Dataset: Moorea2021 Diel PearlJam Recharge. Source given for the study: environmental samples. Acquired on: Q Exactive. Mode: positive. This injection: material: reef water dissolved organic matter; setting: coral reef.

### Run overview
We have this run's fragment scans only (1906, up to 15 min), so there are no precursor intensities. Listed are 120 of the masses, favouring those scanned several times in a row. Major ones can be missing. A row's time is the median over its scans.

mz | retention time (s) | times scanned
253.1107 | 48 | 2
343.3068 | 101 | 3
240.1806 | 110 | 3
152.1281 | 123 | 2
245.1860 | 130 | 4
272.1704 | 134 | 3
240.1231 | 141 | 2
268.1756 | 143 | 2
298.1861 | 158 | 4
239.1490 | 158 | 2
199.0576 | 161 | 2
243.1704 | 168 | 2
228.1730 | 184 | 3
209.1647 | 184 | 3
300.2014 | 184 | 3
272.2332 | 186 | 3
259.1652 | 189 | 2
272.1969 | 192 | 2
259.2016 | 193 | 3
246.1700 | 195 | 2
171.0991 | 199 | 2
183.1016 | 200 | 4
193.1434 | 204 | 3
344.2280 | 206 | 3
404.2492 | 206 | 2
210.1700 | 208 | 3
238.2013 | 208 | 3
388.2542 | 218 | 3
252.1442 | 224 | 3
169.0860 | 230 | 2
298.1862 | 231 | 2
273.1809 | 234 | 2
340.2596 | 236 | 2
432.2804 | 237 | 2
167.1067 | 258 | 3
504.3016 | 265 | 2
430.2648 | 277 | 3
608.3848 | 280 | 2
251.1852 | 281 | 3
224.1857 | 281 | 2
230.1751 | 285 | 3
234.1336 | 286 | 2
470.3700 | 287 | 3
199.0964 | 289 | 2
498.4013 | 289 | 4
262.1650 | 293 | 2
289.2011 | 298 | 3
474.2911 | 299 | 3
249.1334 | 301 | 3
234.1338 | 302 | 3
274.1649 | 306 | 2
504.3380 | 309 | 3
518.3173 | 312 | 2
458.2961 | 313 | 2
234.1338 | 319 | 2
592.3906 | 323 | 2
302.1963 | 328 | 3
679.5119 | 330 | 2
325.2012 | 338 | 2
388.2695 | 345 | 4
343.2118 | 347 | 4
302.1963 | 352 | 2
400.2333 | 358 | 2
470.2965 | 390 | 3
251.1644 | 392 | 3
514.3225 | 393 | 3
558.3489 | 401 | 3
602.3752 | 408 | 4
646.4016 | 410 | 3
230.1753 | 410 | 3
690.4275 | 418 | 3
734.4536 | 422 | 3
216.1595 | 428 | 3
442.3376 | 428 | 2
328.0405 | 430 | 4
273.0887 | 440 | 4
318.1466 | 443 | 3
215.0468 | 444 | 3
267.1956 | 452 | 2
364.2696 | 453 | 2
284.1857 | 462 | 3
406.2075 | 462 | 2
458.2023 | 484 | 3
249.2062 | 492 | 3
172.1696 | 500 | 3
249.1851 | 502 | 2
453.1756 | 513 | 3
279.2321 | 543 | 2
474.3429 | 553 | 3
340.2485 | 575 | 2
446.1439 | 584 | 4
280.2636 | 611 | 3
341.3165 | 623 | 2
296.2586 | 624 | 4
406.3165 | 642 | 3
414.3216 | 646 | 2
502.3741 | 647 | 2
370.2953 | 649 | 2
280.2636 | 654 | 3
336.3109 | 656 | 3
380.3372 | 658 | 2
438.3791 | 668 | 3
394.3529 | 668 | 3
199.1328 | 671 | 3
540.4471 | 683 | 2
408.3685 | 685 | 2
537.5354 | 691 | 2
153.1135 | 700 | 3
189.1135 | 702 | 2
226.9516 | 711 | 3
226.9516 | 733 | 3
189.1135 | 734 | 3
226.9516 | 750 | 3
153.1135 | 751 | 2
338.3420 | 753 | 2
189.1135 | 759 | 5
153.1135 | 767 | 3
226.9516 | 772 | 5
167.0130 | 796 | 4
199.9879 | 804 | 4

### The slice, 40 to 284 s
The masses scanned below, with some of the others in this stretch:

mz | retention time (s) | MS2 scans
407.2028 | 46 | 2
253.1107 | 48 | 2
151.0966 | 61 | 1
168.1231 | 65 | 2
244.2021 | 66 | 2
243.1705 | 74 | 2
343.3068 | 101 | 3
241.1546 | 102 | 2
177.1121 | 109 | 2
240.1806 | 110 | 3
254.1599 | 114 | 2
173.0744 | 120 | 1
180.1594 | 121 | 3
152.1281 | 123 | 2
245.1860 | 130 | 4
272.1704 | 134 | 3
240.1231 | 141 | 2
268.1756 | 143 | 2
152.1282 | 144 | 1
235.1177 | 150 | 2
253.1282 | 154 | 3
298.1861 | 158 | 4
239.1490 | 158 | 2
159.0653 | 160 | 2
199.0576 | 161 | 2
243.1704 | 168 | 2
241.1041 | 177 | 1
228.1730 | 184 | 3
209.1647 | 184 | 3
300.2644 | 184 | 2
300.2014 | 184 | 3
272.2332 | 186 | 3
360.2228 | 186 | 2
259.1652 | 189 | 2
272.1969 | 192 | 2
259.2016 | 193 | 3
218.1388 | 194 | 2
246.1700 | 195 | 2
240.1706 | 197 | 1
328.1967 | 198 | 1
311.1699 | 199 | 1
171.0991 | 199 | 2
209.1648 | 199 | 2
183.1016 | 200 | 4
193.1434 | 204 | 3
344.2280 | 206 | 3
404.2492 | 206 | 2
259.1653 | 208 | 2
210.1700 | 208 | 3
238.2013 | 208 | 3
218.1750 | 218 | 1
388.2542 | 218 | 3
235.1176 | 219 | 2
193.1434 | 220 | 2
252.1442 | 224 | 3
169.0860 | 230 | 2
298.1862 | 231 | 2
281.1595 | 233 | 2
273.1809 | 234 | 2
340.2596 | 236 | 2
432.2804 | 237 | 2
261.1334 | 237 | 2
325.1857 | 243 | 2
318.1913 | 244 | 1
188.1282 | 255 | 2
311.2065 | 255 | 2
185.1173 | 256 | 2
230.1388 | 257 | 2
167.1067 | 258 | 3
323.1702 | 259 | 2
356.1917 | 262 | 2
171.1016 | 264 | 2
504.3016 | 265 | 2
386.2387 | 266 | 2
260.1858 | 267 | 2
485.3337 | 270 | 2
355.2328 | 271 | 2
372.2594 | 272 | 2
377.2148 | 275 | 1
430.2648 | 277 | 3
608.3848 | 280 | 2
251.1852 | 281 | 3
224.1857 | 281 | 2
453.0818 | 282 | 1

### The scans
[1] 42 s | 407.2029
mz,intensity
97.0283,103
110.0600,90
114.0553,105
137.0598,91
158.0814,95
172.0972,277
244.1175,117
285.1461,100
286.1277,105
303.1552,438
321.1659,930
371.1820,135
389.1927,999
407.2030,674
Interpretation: Tentative composition C17H31N2O9+. A better scan would help confirm this.
Peak assignments:
407.2030: precursor
389.1927: C17H29N2O8+ (H2O lost)
371.1820: C17H27N2O7+ (2 H2O lost)
321.1659: C13H25N2O7+ (C4H6O2 lost)
303.1552: C13H23N2O6+
244.1175: C11H18NO5+
172.0972: C8H14NO3+
158.0814: C7H12NO3+
137.0598: C8H9O2+
114.0553: C5H8NO2+
110.0600: C6H8NO+
97.0283: C5H5O2+

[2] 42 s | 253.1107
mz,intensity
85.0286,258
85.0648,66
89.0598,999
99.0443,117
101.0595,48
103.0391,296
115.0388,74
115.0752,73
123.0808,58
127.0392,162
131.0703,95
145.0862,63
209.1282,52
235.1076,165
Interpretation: Fragments with one fitting formula: 145.0862 C7H13O3+, 131.0703 C6H11O3+, 123.0808 C8H11O+, 115.0752 C6H11O2+, 103.0391 C4H7O3+, 89.0598 C4H9O2+, 85.0648 C5H9O+. Tentative formulas, best first: C10H21O5S+, score 0.39. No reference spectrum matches.

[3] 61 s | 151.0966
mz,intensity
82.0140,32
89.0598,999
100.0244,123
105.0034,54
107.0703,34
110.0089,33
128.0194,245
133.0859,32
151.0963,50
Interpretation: Likely Triethylene glycol, OCCOCCOCCO (C6H14O4, [M+H]+).
Ranked candidates for C6H14O4 [M+H]+:
Triethylene glycol, OCCOCCOCCO: 0.80
something else: 0.20
Peak assignments:
151.0963: precursor
89.0598: C4H9O2+ (C2H6O2 lost)

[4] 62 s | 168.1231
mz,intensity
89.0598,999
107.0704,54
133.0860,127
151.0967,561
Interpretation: Elutes with scan 3, and together they fit one molecule, C6H14O4, as [M+H]+ there and [M+NH4]+ here. Likely Triethylene glycol, OCCOCCOCCO (C6H14O4, [M+NH4]+). Class: Organooxygen compounds.
Ranked candidates for C6H14O4 [M+NH4]+:
Triethylene glycol, OCCOCCOCCO: 0.81
something else: 0.19
Peak assignments:
151.0967: C6H15O4+ (NH3 lost)
133.0860: C6H13O3+ (H2O + NH3 lost)
107.0704: C4H11O3+ (C2H7NO lost)
89.0598: C4H9O2+

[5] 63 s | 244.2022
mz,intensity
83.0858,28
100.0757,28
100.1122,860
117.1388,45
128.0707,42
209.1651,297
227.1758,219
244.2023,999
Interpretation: [M+H]+ of C12H25N3O2; best candidate, uncertain: N'-(6-aminohexyl)hexanediamide, NCCCCCCNC(=O)CCCCC(N)=O.
Ranked candidates for C12H25N3O2 [M+H]+:
N'-(6-aminohexyl)hexanediamide, NCCCCCCNC(=O)CCCCC(N)=O: 0.52
something else: 0.48
Peak assignments:
244.2023: precursor
227.1758: C12H23N2O2+ (NH3 lost)
209.1651: C12H21N2O+ (H2O + NH3 lost)
128.0707: C6H10NO2+
117.1388: C6H17N2+
100.1122: C6H14N+

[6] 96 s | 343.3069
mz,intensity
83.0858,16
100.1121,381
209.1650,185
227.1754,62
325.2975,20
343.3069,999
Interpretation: [M+H]+ of C18H38N4O2; best candidate, uncertain: N,N'-bis(6-aminohexyl)hexanediamide, NCCCCCCNC(=O)CCCCC(=O)NCCCCCCN.
Ranked candidates for C18H38N4O2 [M+H]+:
N,N'-bis(6-aminohexyl)hexanediamide, NCCCCCCNC(=O)CCCCC(=O)NCCCCCCN: 0.58
something else: 0.42
Peak assignments:
343.3069: precursor
325.2975: C18H37N4O+ (H2O lost)
227.1754: C12H23N2O2+
100.1121: C6H14N+
83.0858: C6H11+

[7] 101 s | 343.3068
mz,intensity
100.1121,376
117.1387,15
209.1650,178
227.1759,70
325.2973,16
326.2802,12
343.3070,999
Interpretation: [M+H]+ of C18H38N4O2; best candidate, uncertain: N,N'-bis(6-aminohexyl)hexanediamide, NCCCCCCNC(=O)CCCCC(=O)NCCCCCCN.
Ranked candidates for C18H38N4O2 [M+H]+:
N,N'-bis(6-aminohexyl)hexanediamide, NCCCCCCNC(=O)CCCCC(=O)NCCCCCCN: 0.58
something else: 0.42
Peak assignments:
343.3070: precursor
325.2973: C18H37N4O+ (H2O lost)
227.1759: C12H23N2O2+
100.1121: C6H14N+

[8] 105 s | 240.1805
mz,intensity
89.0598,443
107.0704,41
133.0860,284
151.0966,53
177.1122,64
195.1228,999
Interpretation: Likely 3,6,9,12-Tetraoxatetradecan-1-ol, CCOCCOCCOCCOCCO (C10H22O5, [M+NH4]+).
Ranked candidates for C10H22O5 [M+NH4]+:
3,6,9,12-Tetraoxatetradecan-1-ol, CCOCCOCCOCCOCCO: 0.73
something else: 0.27
Peak assignments:
195.1228: C8H19O5+ (C2H7N lost)
177.1122: C8H17O4+
151.0966: C6H15O4+ (C4H11NO lost)
107.0704: C4H11O3+
89.0598: C4H9O2+

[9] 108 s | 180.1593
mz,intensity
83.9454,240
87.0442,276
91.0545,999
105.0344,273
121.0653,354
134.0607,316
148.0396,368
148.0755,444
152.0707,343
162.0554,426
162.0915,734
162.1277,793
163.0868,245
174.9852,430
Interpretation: No confident formula. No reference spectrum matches.

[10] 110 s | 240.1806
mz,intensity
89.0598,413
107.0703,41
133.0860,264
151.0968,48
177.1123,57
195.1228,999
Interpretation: Likely 3,6,9,12-Tetraoxatetradecan-1-ol, CCOCCOCCOCCOCCO (C10H22O5, [M+NH4]+). Class: Organooxygen compounds.
Ranked candidates for C10H22O5 [M+NH4]+:
3,6,9,12-Tetraoxatetradecan-1-ol, CCOCCOCCOCCOCCO: 0.73
something else: 0.27
Peak assignments:
195.1228: C8H19O5+ (C2H7N lost)
177.1123: C8H17O4+
151.0968: C6H15O4+ (C4H11NO lost)
107.0703: C4H11O3+
89.0598: C4H9O2+

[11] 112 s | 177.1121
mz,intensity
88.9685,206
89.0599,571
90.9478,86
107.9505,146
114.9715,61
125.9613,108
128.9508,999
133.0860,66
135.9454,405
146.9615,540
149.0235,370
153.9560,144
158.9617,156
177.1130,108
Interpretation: Ion formula C8H17O4+; adduct and structure open. Much of the strong signal is not assigned to this ion.

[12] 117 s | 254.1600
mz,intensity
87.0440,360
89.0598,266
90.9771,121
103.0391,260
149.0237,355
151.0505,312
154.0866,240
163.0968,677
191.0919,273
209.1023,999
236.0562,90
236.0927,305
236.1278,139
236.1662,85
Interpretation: Tentative composition C10H24NO6+.
Peak assignments:
209.1023: C8H17O6+ (C2H7N lost)
191.0919: C8H15O5+
163.0968: C7H15O4+ (C3H9NO2 lost)
154.0866: C8H12NO2+
103.0391: C4H7O3+
89.0598: C4H9O2+
87.0440: C4H7O2+

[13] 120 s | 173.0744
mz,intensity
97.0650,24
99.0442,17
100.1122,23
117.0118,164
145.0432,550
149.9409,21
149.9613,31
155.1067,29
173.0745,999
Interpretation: C7H13N2OS+; most likely C7H12N2OS as [M+H]+. No structure assigned.
Peak assignments:
173.0745: precursor
145.0432: C5H9N2OS+ (C2H4 lost)
117.0118: C3H5N2OS+ (C4H8 lost)
97.0650: C6H9O+ (CH4N2S lost)

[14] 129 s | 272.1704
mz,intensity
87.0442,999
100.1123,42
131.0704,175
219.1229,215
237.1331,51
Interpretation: C10H26NO7+; most likely C10H22O7 as [M+NH4]+. No structure assigned.
Peak assignments:
237.1331: C10H21O6+ (H2O + NH3 lost)
219.1229: C10H19O5+ (2 H2O + NH3 lost)
131.0704: C6H11O3+
87.0442: C4H7O2+

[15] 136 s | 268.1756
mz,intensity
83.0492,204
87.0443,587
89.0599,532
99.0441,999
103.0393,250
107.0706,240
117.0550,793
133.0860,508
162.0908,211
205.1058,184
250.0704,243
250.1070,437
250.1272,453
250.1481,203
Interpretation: C11H26NO6+; most likely C11H22O6 as [M+NH4]+. No structure assigned.
Peak assignments:
133.0860: C6H13O3+
117.0550: C5H9O3+
107.0706: C4H11O3+
103.0393: C4H7O3+
99.0441: C5H7O2+
89.0599: C4H9O2+
87.0443: C4H7O2+
83.0492: C5H7O+

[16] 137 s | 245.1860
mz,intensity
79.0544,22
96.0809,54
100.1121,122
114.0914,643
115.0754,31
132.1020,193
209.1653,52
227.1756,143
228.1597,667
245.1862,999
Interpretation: Likely N-(6-aminohexanoyl)-6-aminohexanoic acid, NCCCCCC(=O)NCCCCCC(=O)O (C12H24N2O3, [M+H]+). Class: Fatty Acyls.
Ranked candidates for C12H24N2O3 [M+H]+:
N-(6-aminohexanoyl)-6-aminohexanoic acid, NCCCCCC(=O)NCCCCCC(=O)O: 0.74
something else: 0.26
Peak assignments:
245.1862: precursor
228.1597: C12H22NO3+ (NH3 lost)
227.1756: C12H23N2O2+ (H2O lost)
209.1653: C12H21N2O+ (2 H2O lost)
132.1020: C6H14NO2+
115.0754: C6H11O2+
114.0914: C6H12NO+
100.1121: C6H14N+
96.0809: C6H10N+

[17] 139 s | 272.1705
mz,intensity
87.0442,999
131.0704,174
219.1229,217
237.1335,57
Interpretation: C10H26NO7+; most likely C10H22O7 as [M+NH4]+. No structure assigned.
Peak assignments:
237.1335: C10H21O6+ (H2O + NH3 lost)
219.1229: C10H19O5+ (2 H2O + NH3 lost)
131.0704: C6H11O3+
87.0442: C4H7O2+

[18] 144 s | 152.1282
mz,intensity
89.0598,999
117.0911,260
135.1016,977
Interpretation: Likely 2-(2-Ethoxyethoxy)ethanol, CCOCCOCCO (C6H14O3, [M+NH4]+). Class: Organooxygen compounds.
Ranked candidates for C6H14O3 [M+NH4]+:
2-(2-Ethoxyethoxy)ethanol, CCOCCOCCO: 0.77
something else: 0.23
Peak assignments:
135.1016: C6H15O3+ (NH3 lost)
117.0911: C6H13O2+ (H2O + NH3 lost)
89.0598: C4H9O2+

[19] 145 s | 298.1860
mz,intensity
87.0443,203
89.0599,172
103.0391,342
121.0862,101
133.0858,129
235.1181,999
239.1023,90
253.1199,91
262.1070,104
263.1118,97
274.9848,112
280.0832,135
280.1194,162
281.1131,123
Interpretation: C12H28NO7+; most likely C12H24O7 as [M+NH4]+. No structure assigned. A better scan would help confirm this.
Ranked candidates for C12H24O7 [M+NH4]+:
CCOC(=O)COCCOCCOCCOCCO: 0.21
something else: 0.79
Peak assignments:
235.1181: C10H19O6+
133.0858: C6H13O3+
121.0862: C5H13O3+
103.0391: C4H7O3+
89.0599: C4H9O2+
87.0443: C4H7O2+

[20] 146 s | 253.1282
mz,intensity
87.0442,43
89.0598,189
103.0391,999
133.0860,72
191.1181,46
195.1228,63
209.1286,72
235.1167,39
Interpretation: [M+H]+ of C10H20O7; best candidate, uncertain: O=C(CO)OCCOCCOCCOCCO.
Ranked candidates for C10H20O7 [M+H]+:
O=C(CO)OCCOCCOCCOCCO: 0.52
something else: 0.48
Peak assignments:
195.1228: C8H19O5+ (C2H2O2 lost)
133.0860: C6H13O3+
103.0391: C4H7O3+
89.0598: C4H9O2+
87.0442: C4H7O2+

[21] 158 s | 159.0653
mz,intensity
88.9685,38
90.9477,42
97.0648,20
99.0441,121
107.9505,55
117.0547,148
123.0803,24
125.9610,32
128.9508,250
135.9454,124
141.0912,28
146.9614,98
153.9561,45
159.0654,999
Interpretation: C7H11O4+; most likely C7H10O4 as [M+H]+. No structure assigned.

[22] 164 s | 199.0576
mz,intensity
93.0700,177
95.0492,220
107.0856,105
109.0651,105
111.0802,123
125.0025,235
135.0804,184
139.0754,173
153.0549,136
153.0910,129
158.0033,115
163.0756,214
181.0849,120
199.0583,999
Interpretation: Ion formula C7H12NaO5+; adduct and structure open. This ion alone may not settle the call.

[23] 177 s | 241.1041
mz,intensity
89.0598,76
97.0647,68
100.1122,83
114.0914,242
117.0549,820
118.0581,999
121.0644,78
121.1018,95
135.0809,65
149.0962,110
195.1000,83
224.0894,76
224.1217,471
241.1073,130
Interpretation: Fragments with one fitting formula: 117.0549 C5H9O3+, 97.0647 C6H9O+, 89.0598 C4H9O2+. No confident formula. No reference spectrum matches.

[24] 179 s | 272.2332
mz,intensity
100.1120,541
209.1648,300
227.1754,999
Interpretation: Tentative composition C14H30N3O2+. A better scan would help confirm this.
Peak assignments:
227.1754: C12H23N2O2+ (C2H7N lost)
209.1648: C12H21N2O+
100.1120: C6H14N+

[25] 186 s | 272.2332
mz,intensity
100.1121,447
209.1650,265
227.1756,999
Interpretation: Tentative composition C14H30N3O2+. A better scan would help confirm this.
Peak assignments:
227.1756: C12H23N2O2+ (C2H7N lost)
209.1650: C12H21N2O+
100.1121: C6H14N+

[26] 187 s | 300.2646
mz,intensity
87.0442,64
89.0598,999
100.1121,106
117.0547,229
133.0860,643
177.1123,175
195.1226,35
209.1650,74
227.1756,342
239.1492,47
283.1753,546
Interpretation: Fragments with one fitting formula: 100.1121 C6H14N+, 89.0598 C4H9O2+, 87.0442 C4H7O2+. No confident formula. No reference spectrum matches.

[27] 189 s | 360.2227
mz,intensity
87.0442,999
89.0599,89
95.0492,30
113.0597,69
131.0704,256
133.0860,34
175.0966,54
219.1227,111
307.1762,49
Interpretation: Tentative composition C14H34NO9+. This ion alone may not settle the call.
Peak assignments:
307.1762: C14H27O7+ (2 H2O + NH3 lost)
175.0966: C8H15O4+
131.0704: C6H11O3+
113.0597: C6H9O2+
89.0599: C4H9O2+
87.0442: C4H7O2+

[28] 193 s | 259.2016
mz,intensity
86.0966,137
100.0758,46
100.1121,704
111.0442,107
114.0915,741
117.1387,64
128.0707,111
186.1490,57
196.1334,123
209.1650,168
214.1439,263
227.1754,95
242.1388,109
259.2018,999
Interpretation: [M+H]+ of C13H26N2O3; a weak lead is 7-(6-aminohexylamino)-7-oxoheptanoic acid, NCCCCCCNC(=O)CCCCCC(=O)O or something close to it. Class: Fatty Acyls.
Ranked candidates for C13H26N2O3 [M+H]+:
7-(6-aminohexylamino)-7-oxoheptanoic acid, NCCCCCCNC(=O)CCCCCC(=O)O: 0.22
something else: 0.78
Peak assignments:
259.2018: precursor
227.1754: C12H23N2O2+ (CH4O lost)
214.1439: C11H20NO3+ (C2H7N lost)
209.1650: C12H21N2O+
196.1334: C11H18NO2+
186.1490: C10H20NO2+ (C3H7NO lost)
128.0707: C6H10NO2+
117.1387: C6H17N2+
114.0915: C6H12NO+
111.0442: C6H7O2+
100.1121: C6H14N+
100.0758: C5H10NO+
86.0966: C5H12N+

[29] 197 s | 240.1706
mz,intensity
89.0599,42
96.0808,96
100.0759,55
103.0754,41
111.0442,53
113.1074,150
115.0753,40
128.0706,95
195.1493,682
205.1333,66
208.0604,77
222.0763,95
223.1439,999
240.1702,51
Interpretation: Ion formula C12H22N3O2+; adduct and structure open.
Ranked candidates for C12H21N3O2 [M+H]+:
N#CCCCCCNC(=O)CCCCC(N)=O (in silico): 0.15
something else: 0.85
Peak assignments:
240.1702: precursor
223.1439: C12H19N2O2+ (NH3 lost)
205.1333: C12H17N2O+ (H2O + NH3 lost)
195.1493: C11H19N2O+ (CH3NO lost)
128.0706: C6H10NO2+
113.1074: C6H13N2+
111.0442: C6H7O2+
103.0754: C5H11O2+
100.0759: C5H10NO+
96.0808: C6H10N+

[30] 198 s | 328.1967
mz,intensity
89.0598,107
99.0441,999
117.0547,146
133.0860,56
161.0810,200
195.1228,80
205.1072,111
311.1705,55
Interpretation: [M+NH4]+ of C13H26O8; best candidate, uncertain: O=C(O)CCOCCOCCOCCOCCOCCO. Class: Carboxylic acids and derivatives.
Ranked candidates for C13H26O8 [M+NH4]+:
O=C(O)CCOCCOCCOCCOCCOCCO: 0.58
something else: 0.42
Peak assignments:
311.1705: C13H27O8+ (NH3 lost)
195.1228: C8H19O5+
161.0810: C7H13O4+
133.0860: C6H13O3+
117.0547: C5H9O3+
99.0441: C5H7O2+
89.0598: C4H9O2+

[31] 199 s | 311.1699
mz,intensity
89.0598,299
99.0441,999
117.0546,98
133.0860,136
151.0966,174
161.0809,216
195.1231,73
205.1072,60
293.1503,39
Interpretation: Appears at about the same time as scan 30, and together they fit one molecule, C13H26O8, as [M+NH4]+ there and [M+H]+ here. So this ion is probably C13H27O8+.
Peak assignments:
205.1072: C9H17O5+
195.1231: C8H19O5+
161.0809: C7H13O4+
151.0966: C6H15O4+
133.0860: C6H13O3+
117.0546: C5H9O3+
99.0441: C5H7O2+
89.0598: C4H9O2+

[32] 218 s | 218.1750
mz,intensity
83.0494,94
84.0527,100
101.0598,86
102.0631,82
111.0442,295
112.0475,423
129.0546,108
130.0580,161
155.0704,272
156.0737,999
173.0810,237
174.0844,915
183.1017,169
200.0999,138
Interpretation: Tentative composition C11H24NO3+. The call may need more than this one scan. Much of the strong signal is not assigned to this ion.

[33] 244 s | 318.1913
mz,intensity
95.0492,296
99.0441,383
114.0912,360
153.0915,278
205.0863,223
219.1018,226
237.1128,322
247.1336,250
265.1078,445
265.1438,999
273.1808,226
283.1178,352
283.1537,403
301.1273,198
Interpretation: Tentative composition C15H28NO6+.
Peak assignments:
283.1537: C15H23O5+ (H2O + NH3 lost)
265.1438: C15H21O4+ (2 H2O + NH3 lost)
247.1336: C15H19O3+
237.1128: C13H17O4+
219.1018: C13H15O3+
205.0863: C12H13O3+
153.0915: C9H13O2+
114.0912: C6H12NO+
99.0441: C5H7O2+
95.0492: C6H7O+

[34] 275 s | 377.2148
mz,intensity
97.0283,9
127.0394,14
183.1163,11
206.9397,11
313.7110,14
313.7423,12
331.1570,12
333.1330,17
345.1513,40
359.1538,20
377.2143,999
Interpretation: Ion formula C16H34NaO8+; adduct and structure open. This ion alone may not settle the call.

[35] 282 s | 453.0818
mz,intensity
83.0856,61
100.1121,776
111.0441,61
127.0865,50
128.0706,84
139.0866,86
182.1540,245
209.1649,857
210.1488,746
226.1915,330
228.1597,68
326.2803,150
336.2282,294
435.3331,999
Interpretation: Fragments with one fitting formula: 139.0866 C7H11N2O+, 128.0706 C6H10NO2+, 127.0865 C6H11N2O+, 111.0441 C6H7O2+, 100.1121 C6H14N+, 83.0856 C6H11+. No confident formula. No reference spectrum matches.

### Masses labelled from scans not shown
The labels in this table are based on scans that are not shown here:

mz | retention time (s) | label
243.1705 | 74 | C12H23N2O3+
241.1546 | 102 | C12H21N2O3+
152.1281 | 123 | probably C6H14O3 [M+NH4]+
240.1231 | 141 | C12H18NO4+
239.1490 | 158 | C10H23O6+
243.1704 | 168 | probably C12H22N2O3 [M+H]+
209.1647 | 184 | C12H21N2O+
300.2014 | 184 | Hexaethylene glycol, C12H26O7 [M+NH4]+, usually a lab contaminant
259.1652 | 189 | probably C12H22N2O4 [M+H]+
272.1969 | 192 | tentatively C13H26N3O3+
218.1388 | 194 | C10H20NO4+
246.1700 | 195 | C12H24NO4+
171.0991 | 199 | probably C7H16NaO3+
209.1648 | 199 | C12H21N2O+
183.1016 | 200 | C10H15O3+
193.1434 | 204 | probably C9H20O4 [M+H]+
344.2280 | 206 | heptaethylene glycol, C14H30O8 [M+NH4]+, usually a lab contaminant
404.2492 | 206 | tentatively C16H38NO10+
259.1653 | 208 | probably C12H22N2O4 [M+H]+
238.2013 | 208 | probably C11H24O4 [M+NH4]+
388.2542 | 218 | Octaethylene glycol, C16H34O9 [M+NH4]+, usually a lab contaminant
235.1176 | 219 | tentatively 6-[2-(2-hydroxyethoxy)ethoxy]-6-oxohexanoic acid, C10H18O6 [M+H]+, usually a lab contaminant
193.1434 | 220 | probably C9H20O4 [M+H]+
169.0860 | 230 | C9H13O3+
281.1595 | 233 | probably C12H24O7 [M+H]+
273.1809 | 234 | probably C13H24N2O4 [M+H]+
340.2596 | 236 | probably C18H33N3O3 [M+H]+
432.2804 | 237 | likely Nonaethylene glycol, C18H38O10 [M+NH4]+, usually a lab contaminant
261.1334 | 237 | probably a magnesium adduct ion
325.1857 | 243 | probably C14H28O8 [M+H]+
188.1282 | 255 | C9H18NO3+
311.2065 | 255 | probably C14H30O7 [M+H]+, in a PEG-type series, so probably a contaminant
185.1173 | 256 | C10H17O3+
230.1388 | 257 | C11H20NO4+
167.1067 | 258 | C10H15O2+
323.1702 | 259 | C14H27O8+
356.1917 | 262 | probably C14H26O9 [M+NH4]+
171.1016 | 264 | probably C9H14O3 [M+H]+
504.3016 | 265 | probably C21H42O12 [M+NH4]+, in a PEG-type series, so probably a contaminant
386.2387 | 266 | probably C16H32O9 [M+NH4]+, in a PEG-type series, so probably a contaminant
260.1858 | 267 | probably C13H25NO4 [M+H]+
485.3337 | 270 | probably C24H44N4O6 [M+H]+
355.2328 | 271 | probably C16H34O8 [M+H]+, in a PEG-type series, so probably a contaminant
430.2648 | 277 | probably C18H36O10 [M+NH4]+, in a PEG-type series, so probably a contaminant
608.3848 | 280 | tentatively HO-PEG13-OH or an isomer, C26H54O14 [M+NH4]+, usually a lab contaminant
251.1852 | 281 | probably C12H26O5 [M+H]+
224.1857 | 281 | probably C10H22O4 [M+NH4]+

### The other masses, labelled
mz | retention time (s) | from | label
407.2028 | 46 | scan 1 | tentatively C17H31N2O9+
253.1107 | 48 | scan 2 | not assigned
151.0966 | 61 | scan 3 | likely Triethylene glycol, C6H14O4 [M+H]+, usually a lab contaminant
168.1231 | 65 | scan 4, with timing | probably [M+NH4]+ of the molecule that gives 151.0966 (likely Triethylene glycol), usually a lab contaminant
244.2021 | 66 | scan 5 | tentatively N'-(6-aminohexyl)hexanediamide, C12H25N3O2 [M+H]+, usually a lab contaminant
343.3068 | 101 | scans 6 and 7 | tentatively N,N'-bis(6-aminohexyl)hexanediamide, C18H38N4O2 [M+H]+, usually a lab contaminant
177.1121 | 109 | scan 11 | probably C8H17O4+ (the spectrum may be mixed)
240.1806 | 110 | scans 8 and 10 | likely 3,6,9,12-Tetraoxatetradecan-1-ol, C10H22O5 [M+NH4]+, usually a lab contaminant
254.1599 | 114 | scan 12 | tentatively C10H24NO6+
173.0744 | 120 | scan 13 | probably C7H12N2OS [M+H]+
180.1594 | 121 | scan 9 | not assigned
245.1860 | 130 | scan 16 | likely N-(6-aminohexanoyl)-6-aminohexanoic acid, C12H24N2O3 [M+H]+, usually a lab contaminant
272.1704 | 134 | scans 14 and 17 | probably C10H22O7 [M+NH4]+
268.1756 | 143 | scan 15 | probably C11H22O6 [M+NH4]+
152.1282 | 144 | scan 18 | likely 2-(2-Ethoxyethoxy)ethanol, C6H14O3 [M+NH4]+, usually a lab contaminant
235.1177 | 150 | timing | probably [M+H-H2O]+ of the molecule that gives 253.1282 (tentatively O=C(CO)OCCOCCOCCOCCO), usually a lab contaminant
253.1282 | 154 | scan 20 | tentatively O=C(CO)OCCOCCOCCOCCO, C10H20O7 [M+H]+, usually a lab contaminant
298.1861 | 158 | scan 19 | probably C12H24O7 [M+NH4]+
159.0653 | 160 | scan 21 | probably C7H10O4 [M+H]+
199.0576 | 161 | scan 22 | probably C7H12NaO5+
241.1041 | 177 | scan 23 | not assigned
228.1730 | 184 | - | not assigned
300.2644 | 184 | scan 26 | not assigned
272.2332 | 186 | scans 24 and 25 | tentatively C14H30N3O2+
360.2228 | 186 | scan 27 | tentatively C14H34NO9+
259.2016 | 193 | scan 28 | tentatively 7-(6-aminohexylamino)-7-oxoheptanoic acid or an isomer, C13H26N2O3 [M+H]+, usually a lab contaminant
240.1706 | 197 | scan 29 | C12H22N3O2+
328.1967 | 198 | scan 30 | tentatively O=C(O)CCOCCOCCOCCOCCOCCO, C13H26O8 [M+NH4]+, usually a lab contaminant
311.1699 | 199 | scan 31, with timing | probably [M+H]+ of the molecule that gives 328.1967 (tentatively O=C(O)CCOCCOCCOCCOCCOCCO), usually a lab contaminant
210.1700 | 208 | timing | probably [M+NH4]+ of the molecule that gives 193.1434 (C9H20O4)
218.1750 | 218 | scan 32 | tentatively C11H24NO3+ (the spectrum may be mixed)
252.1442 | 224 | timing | probably [M+NH4]+ of the molecule that gives 235.1176 (C10H18O6), usually a lab contaminant
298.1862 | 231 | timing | probably [M+NH4]+ of the molecule that gives 281.1595 (C12H24O7)
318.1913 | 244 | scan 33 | tentatively C15H28NO6+
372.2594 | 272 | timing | probably [M+NH4]+ of the molecule that gives 355.2328 (C16H34O8), in a PEG-type series, so probably a contaminant
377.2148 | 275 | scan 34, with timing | probably [M+Na]+ of the molecule that gives 355.2328 (C16H34O8), in a PEG-type series, so probably a contaminant
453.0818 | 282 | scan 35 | not assigned

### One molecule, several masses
- At 61 s, 2 masses probably come from one molecule, likely Triethylene glycol (C6H14O4), usually a lab contaminant: 151.0966 [M+H]+ and 168.1231 [M+NH4]+.
- At 154 s, 2 masses probably come from one molecule, tentatively O=C(CO)OCCOCCOCCOCCO (C10H20O7), usually a lab contaminant: 253.1282 [M+H]+ and 235.1177 [M+H-H2O]+.
- At 198 s, 2 masses probably come from one molecule, tentatively O=C(O)CCOCCOCCOCCOCCOCCO (C13H26O8), usually a lab contaminant: 328.1967 [M+NH4]+ and 311.1699 [M+H]+.
- At 204 s, 2 masses probably come from one molecule, C9H20O4: 193.1434 [M+H]+ and 210.1700 [M+NH4]+.
- At 219 s, 2 masses probably come from one molecule, tentatively 6-[2-(2-hydroxyethoxy)ethoxy]-6-oxohexanoic acid (C10H18O6), usually a lab contaminant: 235.1176 [M+H]+ and 252.1442 [M+NH4]+.
- At 233 s, 2 masses probably come from one molecule, C12H24O7: 281.1595 [M+H]+ and 298.1862 [M+NH4]+.
- At 271 s, 3 masses probably come from one molecule, C16H34O8, in a PEG-type series, so probably a contaminant: 355.2328 [M+H]+, 377.2148 [M+Na]+ and 372.2594 [M+NH4]+.